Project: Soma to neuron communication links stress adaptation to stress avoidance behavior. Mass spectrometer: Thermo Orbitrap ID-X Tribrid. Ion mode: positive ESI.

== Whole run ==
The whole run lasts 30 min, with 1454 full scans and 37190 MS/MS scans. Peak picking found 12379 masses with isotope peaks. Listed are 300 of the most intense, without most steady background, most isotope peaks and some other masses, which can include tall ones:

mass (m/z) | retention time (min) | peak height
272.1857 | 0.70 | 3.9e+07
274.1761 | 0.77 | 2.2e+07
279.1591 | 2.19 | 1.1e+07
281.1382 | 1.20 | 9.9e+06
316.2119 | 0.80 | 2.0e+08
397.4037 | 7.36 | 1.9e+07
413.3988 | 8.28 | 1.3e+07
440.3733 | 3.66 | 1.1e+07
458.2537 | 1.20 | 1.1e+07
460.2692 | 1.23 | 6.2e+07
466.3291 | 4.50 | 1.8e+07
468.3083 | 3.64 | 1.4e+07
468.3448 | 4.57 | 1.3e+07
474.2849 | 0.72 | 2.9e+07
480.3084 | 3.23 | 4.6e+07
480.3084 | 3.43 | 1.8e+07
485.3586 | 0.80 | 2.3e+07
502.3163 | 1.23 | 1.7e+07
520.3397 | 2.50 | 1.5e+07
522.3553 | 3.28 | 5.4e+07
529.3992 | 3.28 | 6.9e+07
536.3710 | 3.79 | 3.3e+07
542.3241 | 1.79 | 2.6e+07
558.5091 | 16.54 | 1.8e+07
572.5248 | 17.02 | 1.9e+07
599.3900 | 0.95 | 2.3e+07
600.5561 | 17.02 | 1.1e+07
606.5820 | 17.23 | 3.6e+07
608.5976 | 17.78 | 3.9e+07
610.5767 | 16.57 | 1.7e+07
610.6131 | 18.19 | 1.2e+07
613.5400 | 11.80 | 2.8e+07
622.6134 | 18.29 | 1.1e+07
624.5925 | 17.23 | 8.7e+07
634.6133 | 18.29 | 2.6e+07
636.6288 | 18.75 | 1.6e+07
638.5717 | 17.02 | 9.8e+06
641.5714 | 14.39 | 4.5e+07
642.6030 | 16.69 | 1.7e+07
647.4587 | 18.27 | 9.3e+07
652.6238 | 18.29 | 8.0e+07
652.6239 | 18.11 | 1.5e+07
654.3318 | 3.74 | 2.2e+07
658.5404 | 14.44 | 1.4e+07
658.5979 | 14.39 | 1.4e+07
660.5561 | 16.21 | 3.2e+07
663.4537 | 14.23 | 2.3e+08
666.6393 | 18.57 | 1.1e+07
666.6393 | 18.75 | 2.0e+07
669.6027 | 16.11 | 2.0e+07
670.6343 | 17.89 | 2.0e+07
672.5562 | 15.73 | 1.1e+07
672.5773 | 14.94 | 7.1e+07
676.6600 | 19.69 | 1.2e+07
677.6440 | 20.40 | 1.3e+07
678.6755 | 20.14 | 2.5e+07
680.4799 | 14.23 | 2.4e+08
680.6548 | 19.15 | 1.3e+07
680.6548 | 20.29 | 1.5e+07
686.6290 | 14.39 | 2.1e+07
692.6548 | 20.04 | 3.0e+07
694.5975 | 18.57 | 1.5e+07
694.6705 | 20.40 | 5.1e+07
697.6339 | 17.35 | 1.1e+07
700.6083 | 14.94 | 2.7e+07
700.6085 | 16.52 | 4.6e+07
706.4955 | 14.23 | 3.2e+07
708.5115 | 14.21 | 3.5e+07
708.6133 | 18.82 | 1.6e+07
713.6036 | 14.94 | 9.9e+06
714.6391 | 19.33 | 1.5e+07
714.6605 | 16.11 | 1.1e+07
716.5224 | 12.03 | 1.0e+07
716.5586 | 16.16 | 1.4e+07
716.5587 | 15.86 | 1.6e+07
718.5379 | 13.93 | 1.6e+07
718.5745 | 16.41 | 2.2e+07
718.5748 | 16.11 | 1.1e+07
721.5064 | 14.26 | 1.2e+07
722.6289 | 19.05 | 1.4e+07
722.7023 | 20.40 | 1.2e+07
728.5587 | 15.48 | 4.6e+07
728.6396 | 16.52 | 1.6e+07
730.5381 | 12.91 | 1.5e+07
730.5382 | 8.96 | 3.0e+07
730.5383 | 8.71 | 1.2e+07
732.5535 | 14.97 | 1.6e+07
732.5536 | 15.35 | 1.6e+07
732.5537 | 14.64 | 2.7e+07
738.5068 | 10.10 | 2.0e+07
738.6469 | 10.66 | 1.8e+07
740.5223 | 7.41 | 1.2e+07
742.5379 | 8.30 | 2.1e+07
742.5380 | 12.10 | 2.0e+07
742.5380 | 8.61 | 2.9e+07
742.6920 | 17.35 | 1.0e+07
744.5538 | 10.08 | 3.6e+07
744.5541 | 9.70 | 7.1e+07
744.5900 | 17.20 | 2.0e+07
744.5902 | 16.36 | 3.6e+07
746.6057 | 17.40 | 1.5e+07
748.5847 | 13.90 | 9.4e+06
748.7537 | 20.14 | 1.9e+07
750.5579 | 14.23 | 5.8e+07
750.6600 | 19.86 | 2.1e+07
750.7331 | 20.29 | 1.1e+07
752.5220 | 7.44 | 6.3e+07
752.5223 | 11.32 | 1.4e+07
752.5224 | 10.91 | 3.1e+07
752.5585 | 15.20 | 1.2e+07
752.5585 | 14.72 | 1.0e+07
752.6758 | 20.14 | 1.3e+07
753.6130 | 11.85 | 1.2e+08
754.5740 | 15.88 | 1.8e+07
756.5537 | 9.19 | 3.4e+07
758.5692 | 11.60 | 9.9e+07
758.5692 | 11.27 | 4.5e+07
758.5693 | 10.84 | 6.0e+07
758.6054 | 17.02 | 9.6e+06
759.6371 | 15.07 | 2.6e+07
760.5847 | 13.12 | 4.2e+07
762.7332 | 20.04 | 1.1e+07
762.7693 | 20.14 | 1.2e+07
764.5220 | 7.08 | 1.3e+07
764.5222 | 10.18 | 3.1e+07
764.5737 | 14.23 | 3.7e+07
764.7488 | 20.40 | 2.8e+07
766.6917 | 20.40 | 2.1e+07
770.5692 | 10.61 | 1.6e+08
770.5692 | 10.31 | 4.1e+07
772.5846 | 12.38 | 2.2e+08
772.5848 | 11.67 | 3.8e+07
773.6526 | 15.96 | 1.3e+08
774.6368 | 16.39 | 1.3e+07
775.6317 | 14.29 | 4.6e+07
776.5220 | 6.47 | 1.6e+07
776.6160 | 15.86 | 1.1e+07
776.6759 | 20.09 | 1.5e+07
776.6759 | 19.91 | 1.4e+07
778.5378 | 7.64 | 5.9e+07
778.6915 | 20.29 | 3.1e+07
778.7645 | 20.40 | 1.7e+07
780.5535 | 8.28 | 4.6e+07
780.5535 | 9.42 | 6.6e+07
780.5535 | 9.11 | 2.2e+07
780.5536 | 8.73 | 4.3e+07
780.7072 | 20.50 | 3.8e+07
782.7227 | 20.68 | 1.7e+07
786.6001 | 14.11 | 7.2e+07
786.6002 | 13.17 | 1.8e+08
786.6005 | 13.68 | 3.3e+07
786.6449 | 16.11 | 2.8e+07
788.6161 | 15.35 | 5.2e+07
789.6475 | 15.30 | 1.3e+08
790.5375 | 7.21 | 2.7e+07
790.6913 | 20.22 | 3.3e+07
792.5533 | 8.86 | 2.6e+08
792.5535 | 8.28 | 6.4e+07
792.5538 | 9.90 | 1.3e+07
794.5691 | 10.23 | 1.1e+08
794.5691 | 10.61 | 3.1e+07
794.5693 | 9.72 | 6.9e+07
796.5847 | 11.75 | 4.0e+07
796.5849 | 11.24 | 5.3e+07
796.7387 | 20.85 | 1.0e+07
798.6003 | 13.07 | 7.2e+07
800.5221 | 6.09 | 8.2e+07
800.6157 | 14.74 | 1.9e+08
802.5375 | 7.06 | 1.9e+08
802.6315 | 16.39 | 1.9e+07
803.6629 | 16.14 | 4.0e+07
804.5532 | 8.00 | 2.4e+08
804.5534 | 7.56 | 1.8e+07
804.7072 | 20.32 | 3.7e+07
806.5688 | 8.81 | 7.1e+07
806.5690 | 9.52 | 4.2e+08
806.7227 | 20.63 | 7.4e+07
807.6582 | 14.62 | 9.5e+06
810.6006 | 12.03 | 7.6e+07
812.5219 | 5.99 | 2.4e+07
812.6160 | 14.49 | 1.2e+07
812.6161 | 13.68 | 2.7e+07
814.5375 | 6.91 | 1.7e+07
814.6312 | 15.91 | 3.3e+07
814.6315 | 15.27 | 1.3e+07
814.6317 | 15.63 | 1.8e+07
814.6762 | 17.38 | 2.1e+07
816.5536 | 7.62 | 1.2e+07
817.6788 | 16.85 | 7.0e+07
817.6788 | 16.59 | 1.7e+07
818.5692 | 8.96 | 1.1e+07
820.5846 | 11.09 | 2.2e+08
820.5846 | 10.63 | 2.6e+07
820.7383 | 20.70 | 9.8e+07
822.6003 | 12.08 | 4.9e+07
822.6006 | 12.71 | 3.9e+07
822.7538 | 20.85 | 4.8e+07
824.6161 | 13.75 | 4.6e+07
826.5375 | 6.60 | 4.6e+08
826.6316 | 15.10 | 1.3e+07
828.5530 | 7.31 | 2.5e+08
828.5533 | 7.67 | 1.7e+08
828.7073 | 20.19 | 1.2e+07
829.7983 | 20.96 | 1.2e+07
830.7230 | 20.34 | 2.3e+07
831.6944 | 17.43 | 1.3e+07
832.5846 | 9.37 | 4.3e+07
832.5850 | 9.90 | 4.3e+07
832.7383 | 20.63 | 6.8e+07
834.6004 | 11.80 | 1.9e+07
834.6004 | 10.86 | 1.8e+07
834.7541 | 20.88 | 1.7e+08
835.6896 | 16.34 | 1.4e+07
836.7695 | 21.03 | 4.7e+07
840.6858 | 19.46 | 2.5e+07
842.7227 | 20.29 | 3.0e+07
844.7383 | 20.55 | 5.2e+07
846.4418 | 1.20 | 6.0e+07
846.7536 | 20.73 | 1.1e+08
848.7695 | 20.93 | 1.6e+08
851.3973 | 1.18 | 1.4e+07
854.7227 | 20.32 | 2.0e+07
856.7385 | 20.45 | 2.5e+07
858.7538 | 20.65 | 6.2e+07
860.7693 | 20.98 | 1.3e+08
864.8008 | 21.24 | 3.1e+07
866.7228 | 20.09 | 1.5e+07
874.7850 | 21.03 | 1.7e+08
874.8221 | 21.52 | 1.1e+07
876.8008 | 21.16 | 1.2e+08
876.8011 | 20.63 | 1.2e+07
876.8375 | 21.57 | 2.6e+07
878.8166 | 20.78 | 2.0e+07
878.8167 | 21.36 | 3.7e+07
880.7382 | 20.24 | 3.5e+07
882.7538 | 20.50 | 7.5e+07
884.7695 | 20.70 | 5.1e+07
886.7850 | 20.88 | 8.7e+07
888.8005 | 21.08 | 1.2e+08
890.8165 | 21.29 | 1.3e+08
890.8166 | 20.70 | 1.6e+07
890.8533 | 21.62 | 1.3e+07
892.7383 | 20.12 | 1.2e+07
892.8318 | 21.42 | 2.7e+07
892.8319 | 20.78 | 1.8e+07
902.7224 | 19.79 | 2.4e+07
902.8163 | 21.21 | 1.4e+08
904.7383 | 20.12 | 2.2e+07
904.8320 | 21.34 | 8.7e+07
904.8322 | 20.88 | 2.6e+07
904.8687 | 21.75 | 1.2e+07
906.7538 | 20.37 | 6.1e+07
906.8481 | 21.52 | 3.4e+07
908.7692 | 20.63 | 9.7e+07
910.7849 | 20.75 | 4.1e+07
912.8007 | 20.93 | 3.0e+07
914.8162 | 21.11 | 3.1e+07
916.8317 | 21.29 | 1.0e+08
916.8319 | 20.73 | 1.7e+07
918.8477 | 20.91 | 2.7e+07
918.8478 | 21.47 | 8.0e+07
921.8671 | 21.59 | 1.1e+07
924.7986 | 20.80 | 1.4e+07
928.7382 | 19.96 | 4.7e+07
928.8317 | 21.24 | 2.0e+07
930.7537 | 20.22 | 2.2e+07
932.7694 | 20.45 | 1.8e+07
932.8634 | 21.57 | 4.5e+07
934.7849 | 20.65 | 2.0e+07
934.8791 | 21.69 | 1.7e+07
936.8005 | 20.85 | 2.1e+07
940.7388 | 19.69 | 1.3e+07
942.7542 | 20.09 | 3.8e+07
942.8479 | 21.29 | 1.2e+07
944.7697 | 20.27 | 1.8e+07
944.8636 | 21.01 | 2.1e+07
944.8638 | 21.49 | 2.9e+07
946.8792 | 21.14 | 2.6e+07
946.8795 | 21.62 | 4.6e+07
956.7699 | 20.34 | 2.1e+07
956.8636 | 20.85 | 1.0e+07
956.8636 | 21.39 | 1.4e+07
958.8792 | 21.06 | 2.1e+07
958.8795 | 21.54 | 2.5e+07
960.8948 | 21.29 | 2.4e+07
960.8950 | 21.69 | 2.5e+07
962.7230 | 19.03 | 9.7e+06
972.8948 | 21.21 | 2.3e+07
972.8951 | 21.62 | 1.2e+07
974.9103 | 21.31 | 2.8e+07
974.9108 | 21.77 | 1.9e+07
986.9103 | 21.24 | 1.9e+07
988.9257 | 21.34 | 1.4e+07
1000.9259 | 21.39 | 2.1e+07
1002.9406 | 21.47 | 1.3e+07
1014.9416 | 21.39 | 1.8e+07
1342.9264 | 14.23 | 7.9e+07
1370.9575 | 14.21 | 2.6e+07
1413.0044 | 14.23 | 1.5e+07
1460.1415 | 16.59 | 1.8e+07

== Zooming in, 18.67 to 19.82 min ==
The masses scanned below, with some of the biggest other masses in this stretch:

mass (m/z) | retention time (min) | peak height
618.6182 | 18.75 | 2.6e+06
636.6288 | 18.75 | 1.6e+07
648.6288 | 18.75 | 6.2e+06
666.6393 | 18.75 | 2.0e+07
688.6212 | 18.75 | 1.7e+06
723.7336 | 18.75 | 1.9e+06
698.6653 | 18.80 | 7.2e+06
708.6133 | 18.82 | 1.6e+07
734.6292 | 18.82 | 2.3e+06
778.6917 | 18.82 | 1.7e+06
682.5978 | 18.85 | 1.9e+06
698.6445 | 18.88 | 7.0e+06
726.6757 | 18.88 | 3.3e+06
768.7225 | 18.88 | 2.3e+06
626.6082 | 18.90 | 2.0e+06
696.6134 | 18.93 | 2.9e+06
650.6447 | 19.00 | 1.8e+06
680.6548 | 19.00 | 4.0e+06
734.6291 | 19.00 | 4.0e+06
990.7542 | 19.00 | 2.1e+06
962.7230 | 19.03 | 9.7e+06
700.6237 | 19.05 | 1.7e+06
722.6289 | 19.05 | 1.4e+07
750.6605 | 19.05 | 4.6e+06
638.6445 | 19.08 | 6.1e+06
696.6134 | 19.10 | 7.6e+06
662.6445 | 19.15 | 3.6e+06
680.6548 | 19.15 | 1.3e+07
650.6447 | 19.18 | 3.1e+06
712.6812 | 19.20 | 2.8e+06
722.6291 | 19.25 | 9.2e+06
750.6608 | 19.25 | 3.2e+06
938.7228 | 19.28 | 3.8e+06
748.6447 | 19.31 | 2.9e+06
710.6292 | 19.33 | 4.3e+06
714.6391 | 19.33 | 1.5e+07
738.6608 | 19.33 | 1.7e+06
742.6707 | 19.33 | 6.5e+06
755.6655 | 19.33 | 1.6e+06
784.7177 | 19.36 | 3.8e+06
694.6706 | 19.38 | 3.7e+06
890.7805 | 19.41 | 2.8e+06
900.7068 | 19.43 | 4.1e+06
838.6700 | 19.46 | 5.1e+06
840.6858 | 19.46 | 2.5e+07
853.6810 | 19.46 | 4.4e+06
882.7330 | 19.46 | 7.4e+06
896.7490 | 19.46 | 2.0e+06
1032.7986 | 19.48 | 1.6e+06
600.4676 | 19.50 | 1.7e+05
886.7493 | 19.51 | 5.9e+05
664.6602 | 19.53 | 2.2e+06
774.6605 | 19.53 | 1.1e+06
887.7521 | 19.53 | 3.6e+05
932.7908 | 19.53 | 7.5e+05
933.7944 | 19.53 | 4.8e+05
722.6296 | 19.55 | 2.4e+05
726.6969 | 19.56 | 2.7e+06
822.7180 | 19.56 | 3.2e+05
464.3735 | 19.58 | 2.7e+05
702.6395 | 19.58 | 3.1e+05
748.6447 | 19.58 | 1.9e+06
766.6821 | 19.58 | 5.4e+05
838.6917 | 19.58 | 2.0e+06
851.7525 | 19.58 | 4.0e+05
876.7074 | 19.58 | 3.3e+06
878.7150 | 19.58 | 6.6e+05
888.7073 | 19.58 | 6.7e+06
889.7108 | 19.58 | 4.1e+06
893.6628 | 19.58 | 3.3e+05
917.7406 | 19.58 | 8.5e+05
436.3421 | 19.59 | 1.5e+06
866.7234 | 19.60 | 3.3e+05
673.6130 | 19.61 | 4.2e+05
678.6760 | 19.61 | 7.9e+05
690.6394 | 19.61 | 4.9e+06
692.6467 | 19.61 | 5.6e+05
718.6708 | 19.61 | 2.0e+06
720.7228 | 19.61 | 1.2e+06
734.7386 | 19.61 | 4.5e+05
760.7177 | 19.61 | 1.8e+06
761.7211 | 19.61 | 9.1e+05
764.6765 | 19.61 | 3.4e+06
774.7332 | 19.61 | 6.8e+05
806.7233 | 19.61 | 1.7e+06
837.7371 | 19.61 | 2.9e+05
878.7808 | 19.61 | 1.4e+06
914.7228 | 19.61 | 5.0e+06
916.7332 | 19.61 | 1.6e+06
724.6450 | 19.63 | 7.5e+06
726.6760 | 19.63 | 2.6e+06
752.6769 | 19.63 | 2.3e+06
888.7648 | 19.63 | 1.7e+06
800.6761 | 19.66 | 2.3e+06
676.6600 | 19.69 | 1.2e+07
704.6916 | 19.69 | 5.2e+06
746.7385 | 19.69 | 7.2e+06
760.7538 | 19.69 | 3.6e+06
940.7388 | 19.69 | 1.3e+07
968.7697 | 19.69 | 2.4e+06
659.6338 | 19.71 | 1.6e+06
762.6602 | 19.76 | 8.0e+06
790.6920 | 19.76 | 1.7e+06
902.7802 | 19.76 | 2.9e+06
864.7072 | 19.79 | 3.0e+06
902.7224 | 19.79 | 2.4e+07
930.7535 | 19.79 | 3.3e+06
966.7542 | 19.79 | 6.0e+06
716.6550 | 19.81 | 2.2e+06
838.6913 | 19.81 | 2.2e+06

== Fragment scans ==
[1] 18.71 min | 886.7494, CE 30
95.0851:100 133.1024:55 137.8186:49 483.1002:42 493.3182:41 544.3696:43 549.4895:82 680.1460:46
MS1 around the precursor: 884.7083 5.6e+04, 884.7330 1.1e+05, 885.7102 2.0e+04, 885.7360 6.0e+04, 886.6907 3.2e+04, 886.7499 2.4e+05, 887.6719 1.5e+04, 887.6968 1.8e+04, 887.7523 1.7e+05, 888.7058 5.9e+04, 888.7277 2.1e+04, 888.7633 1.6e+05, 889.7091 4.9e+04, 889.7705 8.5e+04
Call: Best ion formula, uncertain: C55H100NO7+.

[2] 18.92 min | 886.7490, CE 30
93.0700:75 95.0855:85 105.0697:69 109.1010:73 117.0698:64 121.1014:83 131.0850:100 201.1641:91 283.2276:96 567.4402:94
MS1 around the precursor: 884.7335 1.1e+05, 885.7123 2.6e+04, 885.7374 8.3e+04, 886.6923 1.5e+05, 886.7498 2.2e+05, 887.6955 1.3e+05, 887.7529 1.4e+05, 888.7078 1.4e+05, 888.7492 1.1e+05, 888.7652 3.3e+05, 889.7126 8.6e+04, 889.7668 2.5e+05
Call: Small ions: 131.0850 C10H11+, 121.1014 C9H13+, 117.0698 C9H9+, 109.1010 C8H13+, 105.0697 C8H9+, 95.0855 C7H11+, 93.0700 C7H9+. No confident formula. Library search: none.

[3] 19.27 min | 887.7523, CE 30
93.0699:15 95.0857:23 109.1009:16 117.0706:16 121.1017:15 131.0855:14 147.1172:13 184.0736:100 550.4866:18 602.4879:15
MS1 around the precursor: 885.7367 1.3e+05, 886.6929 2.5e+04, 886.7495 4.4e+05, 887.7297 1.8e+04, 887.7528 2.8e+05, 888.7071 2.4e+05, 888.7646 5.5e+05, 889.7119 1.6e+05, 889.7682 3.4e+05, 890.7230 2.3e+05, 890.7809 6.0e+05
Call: Small ions: 131.0855 C10H11+, 109.1009 C8H13+, 95.0857 C7H11+, 93.0699 C7H9+. No confident formula. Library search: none.

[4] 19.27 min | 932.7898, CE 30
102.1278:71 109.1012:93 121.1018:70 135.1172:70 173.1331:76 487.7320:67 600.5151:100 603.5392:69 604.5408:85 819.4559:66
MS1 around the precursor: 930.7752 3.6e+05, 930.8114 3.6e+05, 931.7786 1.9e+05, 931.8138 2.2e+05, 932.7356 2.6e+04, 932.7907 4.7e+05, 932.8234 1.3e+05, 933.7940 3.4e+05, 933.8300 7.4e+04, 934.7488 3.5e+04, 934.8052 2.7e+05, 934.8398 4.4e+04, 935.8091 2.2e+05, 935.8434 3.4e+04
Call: Best ion formula, uncertain: C57H106NO8+. A better scan would help confirm this. Confidence 0.72.
Peak formulas, by exact mass:
- 109.1012 = C8H13+
- 121.1018 = C9H13+
- 135.1172 = C10H15+
- 173.1331 = C13H17+
- 604.5408 = C39H72O4+•

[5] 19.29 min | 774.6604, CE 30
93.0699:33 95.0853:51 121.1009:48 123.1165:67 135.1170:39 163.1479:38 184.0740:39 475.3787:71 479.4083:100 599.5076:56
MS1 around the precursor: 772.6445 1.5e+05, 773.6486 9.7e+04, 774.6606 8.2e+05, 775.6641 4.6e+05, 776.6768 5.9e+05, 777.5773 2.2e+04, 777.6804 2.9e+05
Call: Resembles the [M+NH4]+ spectrum of TG 48:4 (m/z 816.7076); the precursor differs by -C3H6. Ion C48H88NO6+, neutral C48H84O6. The scaffold is a hypothesis.
Peak formulas, by exact mass:
- 93.0699 = C7H9+
- 95.0853 = C7H11+
- 121.1009 = C9H13+
- 123.1165 = C9H15+
- 135.1170 = C10H15+
- 163.1479 = C12H19+
- 475.3787 = C30H51O4+
- 479.4083 = C30H55O4+

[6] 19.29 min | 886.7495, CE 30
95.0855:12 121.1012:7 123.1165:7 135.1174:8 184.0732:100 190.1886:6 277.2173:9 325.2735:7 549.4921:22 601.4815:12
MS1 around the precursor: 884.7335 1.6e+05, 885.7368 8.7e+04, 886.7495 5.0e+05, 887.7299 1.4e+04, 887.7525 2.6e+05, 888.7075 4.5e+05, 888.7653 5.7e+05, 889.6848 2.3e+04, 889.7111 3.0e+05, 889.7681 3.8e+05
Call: Small ions: 123.1165 C9H15+, 121.1012 C9H13+, 95.0855 C7H11+. No confident formula. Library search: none.

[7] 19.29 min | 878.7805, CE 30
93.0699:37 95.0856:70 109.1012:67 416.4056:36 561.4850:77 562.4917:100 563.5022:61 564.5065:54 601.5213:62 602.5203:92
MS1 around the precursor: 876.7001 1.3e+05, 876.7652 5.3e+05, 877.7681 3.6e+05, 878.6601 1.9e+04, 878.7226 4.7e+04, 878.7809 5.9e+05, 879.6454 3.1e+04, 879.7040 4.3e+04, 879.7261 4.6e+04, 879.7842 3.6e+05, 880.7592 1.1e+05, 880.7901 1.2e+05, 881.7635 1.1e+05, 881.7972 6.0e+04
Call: Best ion formula, uncertain: C54H104NO7+. A better scan would help confirm this.

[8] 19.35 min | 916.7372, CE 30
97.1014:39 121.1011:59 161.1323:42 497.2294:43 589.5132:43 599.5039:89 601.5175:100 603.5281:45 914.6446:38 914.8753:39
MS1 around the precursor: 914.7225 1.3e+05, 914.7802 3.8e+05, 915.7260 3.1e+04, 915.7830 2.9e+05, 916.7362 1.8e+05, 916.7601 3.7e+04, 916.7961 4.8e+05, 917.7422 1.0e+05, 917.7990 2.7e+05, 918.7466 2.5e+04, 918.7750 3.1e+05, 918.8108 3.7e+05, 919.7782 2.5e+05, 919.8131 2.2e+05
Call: Best ion formula, uncertain: C59H98NO6+. The spectrum may be mixed.
Peak formulas, by exact mass:
- 97.1014 = C7H13+
- 121.1011 = C9H13+
- 161.1323 = C12H17+
- 599.5039 = C39H67O4+
- 601.5175 = C39H69O4+

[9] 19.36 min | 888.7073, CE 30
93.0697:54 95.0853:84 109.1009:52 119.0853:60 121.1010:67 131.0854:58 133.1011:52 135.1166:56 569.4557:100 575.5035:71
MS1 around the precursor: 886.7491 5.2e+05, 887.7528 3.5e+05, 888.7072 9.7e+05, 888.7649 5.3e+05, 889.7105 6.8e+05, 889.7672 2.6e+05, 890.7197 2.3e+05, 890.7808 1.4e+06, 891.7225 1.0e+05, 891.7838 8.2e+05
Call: C57H94NO6+; most likely C57H90O6 as [M+NH4]+. No structure assigned. Confidence 0.98. Class: Glycerolipids.
Peak formulas, by exact mass:
- 93.0697 = C7H9+
- 95.0853 = C7H11+
- 109.1009 = C8H13+
- 119.0853 = C9H11+
- 121.1010 = C9H13+
- 131.0854 = C10H11+
- 133.1011 = C10H13+
- 135.1166 = C10H15+
- 569.4557 = C37H61O4+
- 575.5035 = C37H67O4+

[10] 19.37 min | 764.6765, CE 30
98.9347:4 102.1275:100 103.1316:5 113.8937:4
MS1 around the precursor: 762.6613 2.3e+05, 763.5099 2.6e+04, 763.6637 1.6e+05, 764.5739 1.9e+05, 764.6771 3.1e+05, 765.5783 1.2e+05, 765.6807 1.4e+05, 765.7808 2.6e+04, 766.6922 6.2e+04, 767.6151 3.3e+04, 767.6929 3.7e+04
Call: Best ion formula, uncertain: C47H90NO6+. Confidence 0.62.

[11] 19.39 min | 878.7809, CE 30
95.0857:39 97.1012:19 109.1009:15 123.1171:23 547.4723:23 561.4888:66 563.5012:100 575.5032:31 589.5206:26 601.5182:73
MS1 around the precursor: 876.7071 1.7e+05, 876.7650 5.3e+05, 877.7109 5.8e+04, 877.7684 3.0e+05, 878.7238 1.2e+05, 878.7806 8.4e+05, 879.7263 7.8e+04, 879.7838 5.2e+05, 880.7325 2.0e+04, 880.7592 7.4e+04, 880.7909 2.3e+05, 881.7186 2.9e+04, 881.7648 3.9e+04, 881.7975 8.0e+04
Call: Best ion formula, uncertain: C54H104NO7+.
Peak formulas, by exact mass:
- 95.0857 = C7H11+
- 97.1012 = C7H13+
- 109.1009 = C8H13+
- 123.1171 = C9H15+
- 547.4723 = C35H63O4+
- 563.5012 = C36H67O4+
- 575.5032 = C37H67O4+

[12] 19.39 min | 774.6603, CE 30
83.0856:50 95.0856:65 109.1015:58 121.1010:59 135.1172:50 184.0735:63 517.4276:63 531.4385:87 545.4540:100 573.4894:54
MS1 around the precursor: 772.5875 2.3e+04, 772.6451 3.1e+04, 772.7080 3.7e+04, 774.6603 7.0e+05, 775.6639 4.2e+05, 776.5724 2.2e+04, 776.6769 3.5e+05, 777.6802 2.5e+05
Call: Small ions: 121.1010 C9H13+, 109.1015 C8H13+, 95.0856 C7H11+, 83.0856 C6H11+. No confident formula. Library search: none. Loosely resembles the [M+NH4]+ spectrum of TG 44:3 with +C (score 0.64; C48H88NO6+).

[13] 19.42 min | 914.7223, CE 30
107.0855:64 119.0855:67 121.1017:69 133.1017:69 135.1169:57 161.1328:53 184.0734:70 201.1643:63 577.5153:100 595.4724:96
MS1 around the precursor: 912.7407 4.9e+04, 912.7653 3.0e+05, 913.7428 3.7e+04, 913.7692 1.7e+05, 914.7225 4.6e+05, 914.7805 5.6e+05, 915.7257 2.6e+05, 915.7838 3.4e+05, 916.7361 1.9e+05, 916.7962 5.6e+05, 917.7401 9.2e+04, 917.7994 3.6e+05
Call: Small ions: 135.1169 C10H15+, 119.0855 C9H11+, 107.0855 C8H11+. No confident formula. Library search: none. The spectrum may be mixed.

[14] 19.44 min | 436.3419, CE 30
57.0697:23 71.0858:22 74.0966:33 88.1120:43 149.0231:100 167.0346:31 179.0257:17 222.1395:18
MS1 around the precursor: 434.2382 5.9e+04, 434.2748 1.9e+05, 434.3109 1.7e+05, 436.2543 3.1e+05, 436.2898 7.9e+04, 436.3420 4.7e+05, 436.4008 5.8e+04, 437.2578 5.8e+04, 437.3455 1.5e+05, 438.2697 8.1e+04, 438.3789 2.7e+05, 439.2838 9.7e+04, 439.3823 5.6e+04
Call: The ion is C26H46NO4+. Confidence 1.00. Class: Benzene and substituted derivatives.
Peak formulas, by exact mass:
- 57.0697 = C4H9+
- 71.0858 = C5H11+
- 149.0231 = C8H5O3+
- 222.1395 = C17H18+•

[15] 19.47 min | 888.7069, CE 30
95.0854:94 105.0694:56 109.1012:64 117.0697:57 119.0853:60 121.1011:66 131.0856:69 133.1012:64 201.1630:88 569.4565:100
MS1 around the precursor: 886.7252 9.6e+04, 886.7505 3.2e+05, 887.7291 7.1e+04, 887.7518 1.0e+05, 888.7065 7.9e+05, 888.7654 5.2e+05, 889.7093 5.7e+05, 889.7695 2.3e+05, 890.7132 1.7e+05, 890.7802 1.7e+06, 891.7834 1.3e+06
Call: The ion is best explained as C57H94NO6+.
Peak formulas, by exact mass:
- 95.0854 = C7H11+
- 105.0694 = C8H9+
- 109.1012 = C8H13+
- 117.0697 = C9H9+
- 119.0853 = C9H11+
- 121.1011 = C9H13+
- 131.0856 = C10H11+
- 133.1012 = C10H13+
- 201.1630 = C15H21+
- 569.4565 = C37H61O4+

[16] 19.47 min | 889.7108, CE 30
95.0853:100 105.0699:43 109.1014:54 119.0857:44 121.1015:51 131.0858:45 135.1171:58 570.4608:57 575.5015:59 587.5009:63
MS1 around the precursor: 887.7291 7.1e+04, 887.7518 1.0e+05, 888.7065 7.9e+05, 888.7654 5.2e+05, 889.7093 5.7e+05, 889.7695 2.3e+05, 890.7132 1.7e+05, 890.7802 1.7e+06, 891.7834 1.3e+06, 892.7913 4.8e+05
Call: The ion is C57H94NO6+. Confidence 0.98. Class: Glycerolipids. The selected precursor is its M+1 isotope peak.

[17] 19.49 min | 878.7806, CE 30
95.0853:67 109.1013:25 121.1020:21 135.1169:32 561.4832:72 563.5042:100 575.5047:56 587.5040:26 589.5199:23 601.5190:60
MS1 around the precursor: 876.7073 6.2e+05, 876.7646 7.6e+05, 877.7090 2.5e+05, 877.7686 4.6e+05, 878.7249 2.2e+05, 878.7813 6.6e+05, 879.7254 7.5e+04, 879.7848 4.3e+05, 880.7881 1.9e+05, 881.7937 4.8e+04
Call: Best ion formula, uncertain: C54H104NO7+.

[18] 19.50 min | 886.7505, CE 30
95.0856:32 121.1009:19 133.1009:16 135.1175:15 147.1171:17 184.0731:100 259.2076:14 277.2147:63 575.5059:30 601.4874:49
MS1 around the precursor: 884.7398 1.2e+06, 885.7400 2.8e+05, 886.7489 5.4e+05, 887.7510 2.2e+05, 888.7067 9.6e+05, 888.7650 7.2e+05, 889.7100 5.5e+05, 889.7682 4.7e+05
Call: Small ions: 133.1009 C10H13+, 121.1009 C9H13+, 95.0856 C7H11+. No confident formula. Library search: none.

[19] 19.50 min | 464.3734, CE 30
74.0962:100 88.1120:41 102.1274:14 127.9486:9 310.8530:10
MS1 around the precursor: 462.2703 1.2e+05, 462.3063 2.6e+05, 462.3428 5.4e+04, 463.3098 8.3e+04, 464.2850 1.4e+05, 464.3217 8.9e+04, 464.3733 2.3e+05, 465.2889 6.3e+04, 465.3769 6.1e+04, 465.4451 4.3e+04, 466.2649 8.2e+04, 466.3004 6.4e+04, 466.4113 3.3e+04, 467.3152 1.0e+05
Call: The ion is C28H50NO4+. Confidence 0.98.
Peak formulas, by exact mass:
- 74.0962 = C4H12N+
- 88.1120 = C5H14N+
- 102.1274 = C6H16N+

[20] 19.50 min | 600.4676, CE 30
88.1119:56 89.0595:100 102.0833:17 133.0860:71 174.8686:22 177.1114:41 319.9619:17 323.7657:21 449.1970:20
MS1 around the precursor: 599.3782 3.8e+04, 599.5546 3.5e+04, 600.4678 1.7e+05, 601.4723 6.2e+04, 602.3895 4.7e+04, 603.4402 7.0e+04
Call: The ion is C30H66NO10+. Confidence 0.90. Class: Organooxygen compounds.
Peak formulas, by exact mass:
- 89.0595 = C4H9O2+
- 133.0860 = C6H13O3+
- 177.1114 = C8H17O4+

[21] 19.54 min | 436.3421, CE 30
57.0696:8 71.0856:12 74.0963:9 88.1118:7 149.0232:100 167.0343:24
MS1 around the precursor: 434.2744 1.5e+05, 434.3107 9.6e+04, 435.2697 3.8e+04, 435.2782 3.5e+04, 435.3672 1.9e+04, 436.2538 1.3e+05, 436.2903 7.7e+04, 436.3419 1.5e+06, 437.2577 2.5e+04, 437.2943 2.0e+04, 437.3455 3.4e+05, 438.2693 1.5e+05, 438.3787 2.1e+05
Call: C26H46NO4+; most likely C26H42O4 as [M+NH4]+. No structure assigned. Confidence 0.96.
Peak formulas, by exact mass:
- 57.0696 = C4H9+
- 71.0856 = C5H11+
- 149.0232 = C8H5O3+
- 167.0343 = C8H7O4+

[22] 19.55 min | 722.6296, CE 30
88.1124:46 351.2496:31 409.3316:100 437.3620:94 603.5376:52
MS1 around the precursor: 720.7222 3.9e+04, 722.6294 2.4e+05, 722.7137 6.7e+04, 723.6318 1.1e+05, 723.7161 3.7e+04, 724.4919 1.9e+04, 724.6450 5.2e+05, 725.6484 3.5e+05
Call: The ion is C44H84NO6+. Confidence 0.96. Class: Glycerolipids.
Peak formulas, by exact mass:
- 409.3316 = C25H45O4+
- 437.3620 = C27H49O4+
- 603.5376 = C42H69NO+•

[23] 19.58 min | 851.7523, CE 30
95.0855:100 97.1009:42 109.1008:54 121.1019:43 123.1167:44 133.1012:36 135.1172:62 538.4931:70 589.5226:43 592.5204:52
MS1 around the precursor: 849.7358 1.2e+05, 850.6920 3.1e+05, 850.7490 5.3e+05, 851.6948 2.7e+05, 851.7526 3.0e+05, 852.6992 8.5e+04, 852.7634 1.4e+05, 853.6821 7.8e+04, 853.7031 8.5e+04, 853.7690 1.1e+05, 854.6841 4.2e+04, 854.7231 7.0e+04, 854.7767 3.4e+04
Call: Best ion formula, uncertain: C52H100NO7+.

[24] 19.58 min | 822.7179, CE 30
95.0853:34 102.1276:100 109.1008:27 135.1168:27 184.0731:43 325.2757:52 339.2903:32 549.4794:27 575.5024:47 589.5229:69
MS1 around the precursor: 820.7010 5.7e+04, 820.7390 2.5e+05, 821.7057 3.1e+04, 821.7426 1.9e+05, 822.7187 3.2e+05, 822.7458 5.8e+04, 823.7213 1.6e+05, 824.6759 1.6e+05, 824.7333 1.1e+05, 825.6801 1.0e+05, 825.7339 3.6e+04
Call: Small ions: 135.1168 C10H15+, 109.1008 C8H13+, 102.1276 C6H16N+, 95.0853 C7H11+. No confident formula. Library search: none.

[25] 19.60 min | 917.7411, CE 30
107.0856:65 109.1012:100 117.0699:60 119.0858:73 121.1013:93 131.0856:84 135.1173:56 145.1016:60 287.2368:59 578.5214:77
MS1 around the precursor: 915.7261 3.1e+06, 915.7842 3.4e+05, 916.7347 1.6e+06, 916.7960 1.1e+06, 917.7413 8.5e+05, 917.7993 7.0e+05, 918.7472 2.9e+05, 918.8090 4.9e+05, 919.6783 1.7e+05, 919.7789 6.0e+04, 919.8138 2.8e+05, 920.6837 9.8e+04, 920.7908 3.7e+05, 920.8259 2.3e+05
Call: Best ion formula, uncertain: C59H98NO6+. The selected precursor is its M+1 isotope peak. Confidence 0.73.

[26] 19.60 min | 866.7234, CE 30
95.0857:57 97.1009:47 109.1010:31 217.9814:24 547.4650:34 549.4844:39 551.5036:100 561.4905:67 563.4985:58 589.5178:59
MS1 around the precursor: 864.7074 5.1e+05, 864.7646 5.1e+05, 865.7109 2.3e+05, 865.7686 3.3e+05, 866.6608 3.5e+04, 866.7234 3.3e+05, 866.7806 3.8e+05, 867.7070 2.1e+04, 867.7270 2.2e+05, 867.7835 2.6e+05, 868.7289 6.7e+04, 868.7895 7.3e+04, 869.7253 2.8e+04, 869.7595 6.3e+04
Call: Best ion formula, uncertain: C55H96NO6+. Confidence 0.62. The spectrum may be mixed.
Peak formulas, by exact mass:
- 95.0857 = C7H11+
- 97.1009 = C7H13+
- 109.1010 = C8H13+
- 551.5036 = C35H67O4+
- 561.4905 = C39H63NO+•
- 589.5178 = C38H69O4+

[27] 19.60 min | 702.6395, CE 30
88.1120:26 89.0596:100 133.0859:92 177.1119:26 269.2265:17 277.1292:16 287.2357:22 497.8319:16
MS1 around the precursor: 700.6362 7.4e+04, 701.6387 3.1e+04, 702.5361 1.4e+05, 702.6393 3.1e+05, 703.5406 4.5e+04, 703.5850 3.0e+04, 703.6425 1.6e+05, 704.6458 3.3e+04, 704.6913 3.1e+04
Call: Small ions: 133.0859 C6H13O3+, 89.0596 C4H9O2+, 88.1120 C5H14N+. No confident formula. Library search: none.

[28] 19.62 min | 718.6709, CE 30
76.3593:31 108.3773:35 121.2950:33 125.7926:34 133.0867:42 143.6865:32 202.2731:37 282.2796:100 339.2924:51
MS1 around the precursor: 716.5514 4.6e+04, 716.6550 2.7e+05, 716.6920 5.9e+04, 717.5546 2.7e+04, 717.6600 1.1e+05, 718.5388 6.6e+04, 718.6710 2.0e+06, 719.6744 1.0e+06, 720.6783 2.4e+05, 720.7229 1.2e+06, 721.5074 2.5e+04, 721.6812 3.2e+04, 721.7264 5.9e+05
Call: Best ion formula, uncertain: C44H89NNaO4+. This ion alone may not settle the call. Some main peaks are unassigned, so the spectrum may be mixed.

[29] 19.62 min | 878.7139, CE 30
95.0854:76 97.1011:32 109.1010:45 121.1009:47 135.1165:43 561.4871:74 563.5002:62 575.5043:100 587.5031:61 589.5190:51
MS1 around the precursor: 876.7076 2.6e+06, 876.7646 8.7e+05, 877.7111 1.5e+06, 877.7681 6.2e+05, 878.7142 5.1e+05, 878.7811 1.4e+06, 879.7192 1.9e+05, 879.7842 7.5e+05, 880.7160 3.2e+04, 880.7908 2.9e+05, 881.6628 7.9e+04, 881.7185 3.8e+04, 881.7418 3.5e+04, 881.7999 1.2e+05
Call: Best ion formula, uncertain: C56H94NO6+. The selected precursor is its M+2 isotope peak. Confidence 0.68. The spectrum may be mixed.

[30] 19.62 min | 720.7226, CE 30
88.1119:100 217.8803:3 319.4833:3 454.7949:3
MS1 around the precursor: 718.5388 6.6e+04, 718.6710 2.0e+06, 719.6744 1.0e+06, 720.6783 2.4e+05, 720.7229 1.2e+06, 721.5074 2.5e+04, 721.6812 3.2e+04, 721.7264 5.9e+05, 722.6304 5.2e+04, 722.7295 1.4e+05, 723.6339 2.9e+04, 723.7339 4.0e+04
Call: Best ion formula, uncertain: C47H94NO3+. Confidence 0.64.
Peak formulas, by exact mass:
- 88.1119 = C5H14N+

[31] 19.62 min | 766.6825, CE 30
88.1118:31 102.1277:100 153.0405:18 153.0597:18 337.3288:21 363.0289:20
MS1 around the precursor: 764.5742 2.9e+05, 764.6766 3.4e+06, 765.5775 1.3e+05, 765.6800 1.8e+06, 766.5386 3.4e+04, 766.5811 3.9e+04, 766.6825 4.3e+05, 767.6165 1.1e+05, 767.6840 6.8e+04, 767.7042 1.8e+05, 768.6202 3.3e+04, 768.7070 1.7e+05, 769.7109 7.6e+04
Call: Best ion formula, uncertain: C47H90NO6+. Confidence 0.83. Class: Glycerolipids. The selected precursor is its M+2 isotope peak.

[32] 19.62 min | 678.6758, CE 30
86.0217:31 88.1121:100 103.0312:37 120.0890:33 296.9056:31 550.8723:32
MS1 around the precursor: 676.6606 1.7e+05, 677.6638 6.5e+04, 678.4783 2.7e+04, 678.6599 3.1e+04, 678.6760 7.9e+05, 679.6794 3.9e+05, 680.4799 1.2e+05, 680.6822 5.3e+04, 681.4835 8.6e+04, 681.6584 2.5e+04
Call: Best ion formula, uncertain: C44H88NO3+. A better scan would help confirm this. Some main peaks are unassigned, so the spectrum may be mixed.

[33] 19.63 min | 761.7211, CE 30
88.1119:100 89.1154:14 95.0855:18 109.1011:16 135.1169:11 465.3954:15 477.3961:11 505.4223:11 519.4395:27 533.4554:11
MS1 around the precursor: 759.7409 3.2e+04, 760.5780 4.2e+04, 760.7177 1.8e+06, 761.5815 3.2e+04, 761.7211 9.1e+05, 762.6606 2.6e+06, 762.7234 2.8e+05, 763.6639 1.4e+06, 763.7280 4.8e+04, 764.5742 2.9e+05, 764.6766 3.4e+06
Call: Small ions: 135.1169 C10H15+, 109.1011 C8H13+, 95.0855 C7H11+, 88.1119 C5H14N+. No confident formula. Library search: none.

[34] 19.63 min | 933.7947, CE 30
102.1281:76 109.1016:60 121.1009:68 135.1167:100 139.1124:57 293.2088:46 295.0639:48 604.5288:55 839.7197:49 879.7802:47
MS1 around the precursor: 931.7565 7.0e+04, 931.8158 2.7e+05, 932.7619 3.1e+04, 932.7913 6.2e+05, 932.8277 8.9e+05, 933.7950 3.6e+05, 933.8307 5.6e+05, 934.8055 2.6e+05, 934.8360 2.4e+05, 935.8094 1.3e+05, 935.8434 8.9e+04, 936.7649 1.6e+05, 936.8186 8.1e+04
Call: The ion is C57H106NO8+. The selected precursor is its M+1 isotope peak. Confidence 0.96. The spectrum may be mixed.

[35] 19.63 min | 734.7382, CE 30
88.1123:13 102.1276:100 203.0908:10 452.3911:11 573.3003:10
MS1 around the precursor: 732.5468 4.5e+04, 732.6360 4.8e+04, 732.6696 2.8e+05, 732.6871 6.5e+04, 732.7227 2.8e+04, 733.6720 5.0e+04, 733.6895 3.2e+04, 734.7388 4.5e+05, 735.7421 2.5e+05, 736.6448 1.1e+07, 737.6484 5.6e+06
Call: Tentative formulas, best first: C48H96NO3+, score 0.75. Under C48H96NO3+: fragment formulas: 102.1276 C6H16N+, 88.1123 C5H14N+. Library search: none.

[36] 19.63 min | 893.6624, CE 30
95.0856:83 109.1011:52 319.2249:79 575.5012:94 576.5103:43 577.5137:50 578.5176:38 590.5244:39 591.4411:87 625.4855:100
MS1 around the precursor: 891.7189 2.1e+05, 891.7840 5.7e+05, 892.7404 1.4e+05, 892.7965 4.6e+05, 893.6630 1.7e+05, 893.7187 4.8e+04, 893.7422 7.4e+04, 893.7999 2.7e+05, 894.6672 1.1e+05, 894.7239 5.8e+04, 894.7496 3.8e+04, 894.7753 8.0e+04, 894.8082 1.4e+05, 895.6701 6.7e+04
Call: Best ion formula, uncertain: C57H90NaO6+. This ion alone may not settle the call. Confidence 0.83. The spectrum may be mixed.
Peak formulas, by exact mass:
- 95.0856 = C7H11+
- 109.1011 = C8H13+
- 576.5103 = C37H68O4+•
- 591.4411 = C39H59O4+

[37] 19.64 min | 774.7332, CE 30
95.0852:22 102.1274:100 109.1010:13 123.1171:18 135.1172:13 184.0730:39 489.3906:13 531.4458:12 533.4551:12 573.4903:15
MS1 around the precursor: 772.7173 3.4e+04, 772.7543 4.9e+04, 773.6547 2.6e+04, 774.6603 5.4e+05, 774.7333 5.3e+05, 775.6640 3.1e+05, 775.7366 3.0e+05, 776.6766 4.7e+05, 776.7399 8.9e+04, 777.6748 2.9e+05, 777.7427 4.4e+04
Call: Small ions: 109.1010 C8H13+, 102.1274 C6H16N+, 95.0852 C7H11+. No confident formula. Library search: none. The spectrum may be mixed.

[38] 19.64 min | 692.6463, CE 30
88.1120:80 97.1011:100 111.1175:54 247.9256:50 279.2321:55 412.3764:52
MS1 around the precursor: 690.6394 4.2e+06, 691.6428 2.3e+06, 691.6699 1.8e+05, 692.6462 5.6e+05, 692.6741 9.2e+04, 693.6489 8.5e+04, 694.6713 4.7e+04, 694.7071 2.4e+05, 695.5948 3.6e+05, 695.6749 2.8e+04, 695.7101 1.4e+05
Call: Best ion formula, uncertain: C44H84NO4+. The selected precursor is its M+2 isotope peak. Confidence 0.80.

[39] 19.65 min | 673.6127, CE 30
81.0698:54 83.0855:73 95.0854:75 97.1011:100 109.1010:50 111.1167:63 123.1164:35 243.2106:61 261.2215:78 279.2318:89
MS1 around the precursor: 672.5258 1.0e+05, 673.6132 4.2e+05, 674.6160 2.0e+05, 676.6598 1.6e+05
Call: Best ion formula, uncertain: C44H81O4+. Confidence 0.89.
Peak formulas, by exact mass:
- 81.0698 = C6H9+
- 83.0855 = C6H11+
- 95.0854 = C7H11+
- 97.1011 = C7H13+
- 109.1010 = C8H13+
- 111.1167 = C8H15+
- 123.1164 = C9H15+
- 243.2106 = C18H27+
- 261.2215 = C18H29O+
- 279.2318 = C18H31O2+

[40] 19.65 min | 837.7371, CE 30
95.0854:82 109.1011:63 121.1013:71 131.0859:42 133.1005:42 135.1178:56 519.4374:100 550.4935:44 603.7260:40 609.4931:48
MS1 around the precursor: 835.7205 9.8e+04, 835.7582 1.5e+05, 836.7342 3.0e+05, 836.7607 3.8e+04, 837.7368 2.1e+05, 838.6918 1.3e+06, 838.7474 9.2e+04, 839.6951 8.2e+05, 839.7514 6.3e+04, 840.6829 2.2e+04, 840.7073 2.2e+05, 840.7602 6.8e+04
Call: Best ion formula, uncertain: C51H98NO7+. Confidence 0.80. Class: Glycerolipids. The selected precursor is its M+1 isotope peak.

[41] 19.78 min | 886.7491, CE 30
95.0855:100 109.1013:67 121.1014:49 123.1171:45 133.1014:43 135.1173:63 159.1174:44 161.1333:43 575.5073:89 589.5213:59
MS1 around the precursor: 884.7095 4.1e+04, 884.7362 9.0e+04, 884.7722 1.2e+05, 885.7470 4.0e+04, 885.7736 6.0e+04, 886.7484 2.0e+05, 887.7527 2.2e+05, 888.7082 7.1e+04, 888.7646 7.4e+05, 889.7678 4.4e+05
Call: Small ions: 133.1014 C10H13+, 121.1014 C9H13+, 109.1013 C8H13+, 95.0855 C7H11+. No confident formula. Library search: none.

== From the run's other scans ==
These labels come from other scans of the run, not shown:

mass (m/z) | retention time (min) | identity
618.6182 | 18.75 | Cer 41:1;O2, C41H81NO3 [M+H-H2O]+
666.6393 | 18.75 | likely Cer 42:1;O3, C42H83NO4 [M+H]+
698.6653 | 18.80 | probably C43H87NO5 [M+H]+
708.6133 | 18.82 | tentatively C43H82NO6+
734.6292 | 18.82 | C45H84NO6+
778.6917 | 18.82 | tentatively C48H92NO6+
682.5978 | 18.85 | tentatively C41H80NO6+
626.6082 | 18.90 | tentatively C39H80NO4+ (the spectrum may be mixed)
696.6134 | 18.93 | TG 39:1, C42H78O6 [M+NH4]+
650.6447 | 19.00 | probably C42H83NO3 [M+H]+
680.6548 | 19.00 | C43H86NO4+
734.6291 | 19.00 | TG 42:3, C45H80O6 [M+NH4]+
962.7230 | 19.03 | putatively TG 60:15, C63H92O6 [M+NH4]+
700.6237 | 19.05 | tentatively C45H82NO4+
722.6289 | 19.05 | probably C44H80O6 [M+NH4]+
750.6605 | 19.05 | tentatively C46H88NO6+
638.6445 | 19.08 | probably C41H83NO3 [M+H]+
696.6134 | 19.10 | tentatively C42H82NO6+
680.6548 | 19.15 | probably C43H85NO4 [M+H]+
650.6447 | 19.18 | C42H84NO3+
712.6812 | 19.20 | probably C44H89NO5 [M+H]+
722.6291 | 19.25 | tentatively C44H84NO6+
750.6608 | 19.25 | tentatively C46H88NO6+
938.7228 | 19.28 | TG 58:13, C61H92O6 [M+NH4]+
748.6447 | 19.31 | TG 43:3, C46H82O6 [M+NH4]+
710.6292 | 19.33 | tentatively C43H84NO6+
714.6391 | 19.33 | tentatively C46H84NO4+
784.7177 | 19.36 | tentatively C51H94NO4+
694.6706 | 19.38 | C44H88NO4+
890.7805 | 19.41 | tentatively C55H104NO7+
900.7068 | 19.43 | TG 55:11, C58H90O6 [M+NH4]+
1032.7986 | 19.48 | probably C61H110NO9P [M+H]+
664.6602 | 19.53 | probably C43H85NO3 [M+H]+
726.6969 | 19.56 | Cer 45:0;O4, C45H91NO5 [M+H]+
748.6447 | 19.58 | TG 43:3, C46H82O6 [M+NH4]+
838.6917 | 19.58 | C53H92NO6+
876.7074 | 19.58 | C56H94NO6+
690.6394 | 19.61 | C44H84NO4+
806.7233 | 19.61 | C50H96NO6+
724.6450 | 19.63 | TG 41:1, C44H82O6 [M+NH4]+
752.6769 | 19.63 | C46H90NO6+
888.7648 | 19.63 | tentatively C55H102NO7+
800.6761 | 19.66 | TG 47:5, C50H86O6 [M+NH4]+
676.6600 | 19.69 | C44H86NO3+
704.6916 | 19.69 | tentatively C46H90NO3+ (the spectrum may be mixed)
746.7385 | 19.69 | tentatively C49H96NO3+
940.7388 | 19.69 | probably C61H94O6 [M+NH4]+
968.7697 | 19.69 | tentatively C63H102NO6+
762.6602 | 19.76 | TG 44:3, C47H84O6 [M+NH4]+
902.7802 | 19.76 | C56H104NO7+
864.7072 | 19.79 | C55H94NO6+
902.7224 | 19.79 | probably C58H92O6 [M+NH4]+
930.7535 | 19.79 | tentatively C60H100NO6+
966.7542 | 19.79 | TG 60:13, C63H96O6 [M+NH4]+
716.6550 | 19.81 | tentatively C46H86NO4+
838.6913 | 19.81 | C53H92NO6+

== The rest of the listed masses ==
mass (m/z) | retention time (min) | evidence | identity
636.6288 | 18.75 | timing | probably [M+H]+ of the molecule that gives 618.6182 (Cer 41:1;O2)
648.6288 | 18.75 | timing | probably [M+H-H2O]+ of the molecule that gives 666.6393 (likely Cer 42:1;O3)
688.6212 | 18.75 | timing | probably [M+Na]+ of the molecule that gives 666.6393 (likely Cer 42:1;O3)
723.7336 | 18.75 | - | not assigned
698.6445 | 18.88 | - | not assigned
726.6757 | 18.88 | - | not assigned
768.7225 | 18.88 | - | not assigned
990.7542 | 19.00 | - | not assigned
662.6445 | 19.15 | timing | probably [M+H-H2O]+ of the molecule that gives 680.6548 (C43H85NO4)
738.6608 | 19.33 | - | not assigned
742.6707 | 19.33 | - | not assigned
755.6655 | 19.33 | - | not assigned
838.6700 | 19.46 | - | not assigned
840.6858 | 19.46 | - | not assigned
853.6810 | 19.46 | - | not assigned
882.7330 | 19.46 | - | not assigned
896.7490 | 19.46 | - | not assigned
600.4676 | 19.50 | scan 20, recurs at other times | C30H66NO10+ (perhaps background, or a peak's tail)
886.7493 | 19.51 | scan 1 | tentatively C55H100NO7+
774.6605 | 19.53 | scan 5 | probably C48H84O6 [M+NH4]+
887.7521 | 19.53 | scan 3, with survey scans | probably an isotope peak of 886.7493
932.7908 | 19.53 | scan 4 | tentatively C57H106NO8+
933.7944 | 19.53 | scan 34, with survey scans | probably an isotope peak of 932.7908
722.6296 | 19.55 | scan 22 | C44H84NO6+
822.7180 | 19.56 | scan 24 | not assigned
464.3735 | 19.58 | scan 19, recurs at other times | C28H50NO4+ (perhaps background, or a peak's tail)
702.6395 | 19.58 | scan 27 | not assigned
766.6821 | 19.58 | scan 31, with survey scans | probably an isotope peak of 764.6765
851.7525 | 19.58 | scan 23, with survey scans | probably an isotope peak of 850.7493
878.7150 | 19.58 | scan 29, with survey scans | probably an isotope peak of 876.7074
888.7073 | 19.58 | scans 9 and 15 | probably C57H90O6 [M+NH4]+
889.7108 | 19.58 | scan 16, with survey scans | probably an isotope peak of 888.7073
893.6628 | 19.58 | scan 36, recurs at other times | tentatively C57H90NaO6+ (the spectrum may be mixed) (perhaps background, or a peak's tail)
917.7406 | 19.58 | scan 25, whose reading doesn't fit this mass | not assigned
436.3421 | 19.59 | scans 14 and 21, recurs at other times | probably C26H42O4 [M+NH4]+ (perhaps background, or a peak's tail)
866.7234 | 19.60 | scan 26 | tentatively C55H96NO6+ (the spectrum may be mixed)
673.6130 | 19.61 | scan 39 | tentatively C44H81O4+
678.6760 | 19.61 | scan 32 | tentatively C44H88NO3+ (the spectrum may be mixed)
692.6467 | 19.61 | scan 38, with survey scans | probably an isotope peak of 690.6394
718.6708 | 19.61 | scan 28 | tentatively C44H89NNaO4+ (the spectrum may be mixed)
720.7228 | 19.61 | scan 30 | tentatively C47H94NO3+
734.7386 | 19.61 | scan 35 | not assigned
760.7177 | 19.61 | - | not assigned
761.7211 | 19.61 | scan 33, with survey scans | probably an isotope peak of 760.7177
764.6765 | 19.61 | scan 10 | tentatively C47H90NO6+
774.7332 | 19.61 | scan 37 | not assigned
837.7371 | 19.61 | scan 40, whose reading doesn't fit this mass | not assigned
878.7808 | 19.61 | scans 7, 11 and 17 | tentatively C54H104NO7+
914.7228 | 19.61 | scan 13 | not assigned
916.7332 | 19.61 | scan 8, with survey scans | probably an isotope peak of 914.7228, and not the ion that its scan alone suggests
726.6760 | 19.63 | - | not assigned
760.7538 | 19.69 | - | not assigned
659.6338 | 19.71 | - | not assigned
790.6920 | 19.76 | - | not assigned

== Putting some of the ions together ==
- At 18.75 min, 3 masses probably come from one molecule, likely Cer 42:1;O3 (C42H83NO4): 666.6393 [M+H]+, 688.6212 [M+Na]+ and 648.6288 [M+H-H2O]+.
- At 18.75 min, 2 masses probably come from one molecule, Cer 41:1;O2 (C41H81NO3): 618.6182 [M+H-H2O]+ and 636.6288 [M+H]+.
- At 19.15 min, 2 masses probably come from one molecule, C43H85NO4: 680.6548 [M+H]+ and 662.6445 [M+H-H2O]+.